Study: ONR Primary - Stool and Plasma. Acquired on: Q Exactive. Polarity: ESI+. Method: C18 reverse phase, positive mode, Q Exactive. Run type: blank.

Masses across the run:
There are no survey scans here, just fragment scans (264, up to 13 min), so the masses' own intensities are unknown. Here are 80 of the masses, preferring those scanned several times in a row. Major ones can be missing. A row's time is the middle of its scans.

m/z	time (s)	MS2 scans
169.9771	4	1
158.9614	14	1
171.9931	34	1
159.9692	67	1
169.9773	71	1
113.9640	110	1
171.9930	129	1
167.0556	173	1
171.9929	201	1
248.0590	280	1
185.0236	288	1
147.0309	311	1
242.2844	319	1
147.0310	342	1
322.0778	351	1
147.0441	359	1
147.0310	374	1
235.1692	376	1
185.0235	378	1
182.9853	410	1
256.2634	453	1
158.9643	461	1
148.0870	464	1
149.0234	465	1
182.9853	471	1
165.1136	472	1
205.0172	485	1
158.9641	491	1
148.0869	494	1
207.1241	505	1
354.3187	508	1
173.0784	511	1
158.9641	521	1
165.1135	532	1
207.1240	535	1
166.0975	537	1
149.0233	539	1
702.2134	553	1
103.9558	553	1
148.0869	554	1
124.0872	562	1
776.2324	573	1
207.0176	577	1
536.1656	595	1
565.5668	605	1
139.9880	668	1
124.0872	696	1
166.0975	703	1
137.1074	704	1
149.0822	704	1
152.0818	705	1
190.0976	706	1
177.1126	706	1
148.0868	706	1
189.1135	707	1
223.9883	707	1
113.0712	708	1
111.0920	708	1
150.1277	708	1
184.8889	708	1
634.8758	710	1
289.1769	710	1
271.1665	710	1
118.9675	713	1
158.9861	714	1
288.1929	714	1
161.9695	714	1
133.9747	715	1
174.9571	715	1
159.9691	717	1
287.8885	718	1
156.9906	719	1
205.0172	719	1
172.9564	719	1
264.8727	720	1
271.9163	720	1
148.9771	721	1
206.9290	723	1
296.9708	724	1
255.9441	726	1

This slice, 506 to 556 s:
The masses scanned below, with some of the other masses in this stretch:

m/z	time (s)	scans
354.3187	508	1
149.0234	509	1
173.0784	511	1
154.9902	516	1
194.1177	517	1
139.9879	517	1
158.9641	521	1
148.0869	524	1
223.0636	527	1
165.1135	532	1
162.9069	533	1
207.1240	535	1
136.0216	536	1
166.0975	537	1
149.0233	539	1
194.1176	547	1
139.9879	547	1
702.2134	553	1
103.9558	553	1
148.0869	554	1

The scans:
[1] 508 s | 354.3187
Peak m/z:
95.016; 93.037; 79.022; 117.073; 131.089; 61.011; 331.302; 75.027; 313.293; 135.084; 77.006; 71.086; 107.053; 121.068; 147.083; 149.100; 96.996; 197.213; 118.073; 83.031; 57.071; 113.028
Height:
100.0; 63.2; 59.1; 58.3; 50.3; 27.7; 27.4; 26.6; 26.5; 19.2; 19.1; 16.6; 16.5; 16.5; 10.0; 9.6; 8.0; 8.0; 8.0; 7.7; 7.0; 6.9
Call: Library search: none. Formula: undetermined.

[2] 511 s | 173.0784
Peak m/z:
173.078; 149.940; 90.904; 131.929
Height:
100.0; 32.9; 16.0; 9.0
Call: Likely inorganic or metal-containing ion. (p = 0.80)

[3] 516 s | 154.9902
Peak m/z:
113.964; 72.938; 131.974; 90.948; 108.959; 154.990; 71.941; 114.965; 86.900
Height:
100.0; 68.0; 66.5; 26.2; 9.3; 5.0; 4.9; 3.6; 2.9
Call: Likely inorganic or metal-containing ion. (p = 0.80)

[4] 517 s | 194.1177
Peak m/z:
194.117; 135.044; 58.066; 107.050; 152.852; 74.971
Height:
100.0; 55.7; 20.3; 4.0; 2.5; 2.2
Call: [M]+ of C11H16NO2; best candidate, uncertain: (4-carboxyphenyl)methyl-trimethylazanium, C[N+](C)(C)Cc1ccc(C(=O)O)cc1. (p = 0.58).
Candidates for C11H16NO2 [M]+, with the chance of each:
(4-carboxyphenyl)methyl-trimethylazanium, C[N+](C)(C)Cc1ccc(C(=O)O)cc1: 0.58
(3-carboxyphenyl)methyl-trimethylazanium, C[N+](C)(C)Cc1cccc(C(=O)O)c1: 0.06
none of these: 0.36
Fragment ions:
m/z 194.117 C11H16NO2+ precursor
m/z 135.044 C8H7O2+ loss of C3H9N
m/z 107.050 C7H7O+ loss of C4H9NO
m/z 58.066 C3H8N+

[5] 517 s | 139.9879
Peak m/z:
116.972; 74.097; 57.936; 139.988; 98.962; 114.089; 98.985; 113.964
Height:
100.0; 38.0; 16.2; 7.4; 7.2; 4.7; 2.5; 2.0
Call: Likely inorganic or metal-containing ion. This scan alone may not settle the call. (p = 0.78)

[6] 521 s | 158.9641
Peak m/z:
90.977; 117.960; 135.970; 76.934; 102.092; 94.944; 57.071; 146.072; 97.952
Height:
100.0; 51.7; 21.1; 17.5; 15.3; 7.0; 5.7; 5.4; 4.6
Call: Likely salt cluster ion. (p = 0.80)

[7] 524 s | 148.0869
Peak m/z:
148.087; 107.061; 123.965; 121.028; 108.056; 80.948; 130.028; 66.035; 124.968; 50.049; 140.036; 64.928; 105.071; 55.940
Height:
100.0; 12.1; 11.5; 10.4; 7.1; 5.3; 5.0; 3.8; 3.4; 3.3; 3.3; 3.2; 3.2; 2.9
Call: Best ion formula, uncertain: C8H10N3+.

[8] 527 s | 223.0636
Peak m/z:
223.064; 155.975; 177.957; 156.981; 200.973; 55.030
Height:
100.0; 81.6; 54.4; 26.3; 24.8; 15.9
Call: Likely inorganic or metal-containing ion. This scan alone may not settle the call. (p = 0.78)

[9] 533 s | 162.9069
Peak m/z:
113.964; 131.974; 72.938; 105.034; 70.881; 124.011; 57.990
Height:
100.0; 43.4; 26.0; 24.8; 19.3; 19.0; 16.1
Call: Likely inorganic or metal-containing ion. (p = 0.80)

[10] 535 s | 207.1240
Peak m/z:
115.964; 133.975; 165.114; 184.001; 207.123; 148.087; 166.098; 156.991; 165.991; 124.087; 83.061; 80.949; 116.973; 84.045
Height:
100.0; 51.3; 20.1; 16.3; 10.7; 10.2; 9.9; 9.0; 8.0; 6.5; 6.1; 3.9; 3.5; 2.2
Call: Composition C10H15N4O+; not identified further. Another ion of the same compound would help confirm this. Some main peaks are unassigned, so the spectrum may be mixed.

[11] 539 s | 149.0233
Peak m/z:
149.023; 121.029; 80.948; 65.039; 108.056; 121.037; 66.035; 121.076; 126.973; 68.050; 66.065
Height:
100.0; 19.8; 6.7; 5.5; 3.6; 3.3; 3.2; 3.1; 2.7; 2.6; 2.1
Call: Composition C8H5O3+; not identified further.

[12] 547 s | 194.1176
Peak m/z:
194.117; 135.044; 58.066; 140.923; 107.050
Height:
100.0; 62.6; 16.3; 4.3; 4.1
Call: [M]+ of C11H16NO2; best candidate, uncertain: (4-carboxyphenyl)methyl-trimethylazanium, C[N+](C)(C)Cc1ccc(C(=O)O)cc1. (p = 0.58).
Candidates for C11H16NO2 [M]+, with the chance of each:
(4-carboxyphenyl)methyl-trimethylazanium, C[N+](C)(C)Cc1ccc(C(=O)O)cc1: 0.58
(3-carboxyphenyl)methyl-trimethylazanium, C[N+](C)(C)Cc1cccc(C(=O)O)c1: 0.06
none of these: 0.36
Fragment ions:
m/z 194.117 C11H16NO2+ precursor
m/z 135.044 C8H7O2+ loss of C3H9N
m/z 107.050 C7H7O+ loss of C4H9NO
m/z 58.066 C3H8N+

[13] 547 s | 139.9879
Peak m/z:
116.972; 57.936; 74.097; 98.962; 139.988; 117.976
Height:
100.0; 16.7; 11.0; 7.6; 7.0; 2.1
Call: Probably not a sample metabolite as such: nickel adduct ion, NiC4H6N2+. (p = 0.60)

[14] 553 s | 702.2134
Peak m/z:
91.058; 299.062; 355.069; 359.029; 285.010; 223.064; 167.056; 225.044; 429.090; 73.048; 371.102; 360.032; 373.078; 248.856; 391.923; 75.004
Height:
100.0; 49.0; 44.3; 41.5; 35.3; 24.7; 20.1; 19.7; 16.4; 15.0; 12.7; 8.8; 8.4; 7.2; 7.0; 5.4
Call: Likely siloxane background ion. (p = 0.95)

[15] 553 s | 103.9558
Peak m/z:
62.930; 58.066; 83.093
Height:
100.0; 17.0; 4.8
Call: Likely inorganic or metal-containing ion. This scan alone may not settle the call. (p = 0.78)

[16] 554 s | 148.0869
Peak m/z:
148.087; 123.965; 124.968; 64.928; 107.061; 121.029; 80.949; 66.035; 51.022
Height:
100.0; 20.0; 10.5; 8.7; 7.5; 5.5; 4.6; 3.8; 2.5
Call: Best ion formula, uncertain: C8H10N3+.

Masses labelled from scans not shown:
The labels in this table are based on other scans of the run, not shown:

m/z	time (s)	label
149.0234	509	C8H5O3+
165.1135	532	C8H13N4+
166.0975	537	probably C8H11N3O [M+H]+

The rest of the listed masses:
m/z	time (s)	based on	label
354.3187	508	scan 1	unassigned
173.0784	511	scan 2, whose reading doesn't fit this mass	unassigned
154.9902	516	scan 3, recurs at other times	probably an inorganic or metal-containing ion (perhaps background, or a peak's tail)
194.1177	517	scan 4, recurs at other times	tentatively (4-carboxyphenyl)methyl-trimethylazanium, C11H16NO2 [M]+, usually a lab contaminant (perhaps background, or a peak's tail)
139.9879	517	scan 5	probably an inorganic or metal-containing ion
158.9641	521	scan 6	probably a salt cluster ion
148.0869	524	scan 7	tentatively C8H10N3+
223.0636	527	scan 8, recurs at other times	probably an inorganic or metal-containing ion (perhaps background, or a peak's tail)
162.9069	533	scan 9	probably an inorganic or metal-containing ion
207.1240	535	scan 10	probably C10H15N4O+ (the spectrum may be mixed)
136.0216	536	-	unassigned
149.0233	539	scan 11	probably C8H5O3+
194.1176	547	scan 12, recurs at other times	tentatively (4-carboxyphenyl)methyl-trimethylazanium, C11H16NO2 [M]+, usually a lab contaminant (perhaps background, or a peak's tail)
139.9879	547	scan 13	probably a nickel adduct ion
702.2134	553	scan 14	probably a siloxane background ion
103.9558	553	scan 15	probably an inorganic or metal-containing ion
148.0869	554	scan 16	tentatively C8H10N3+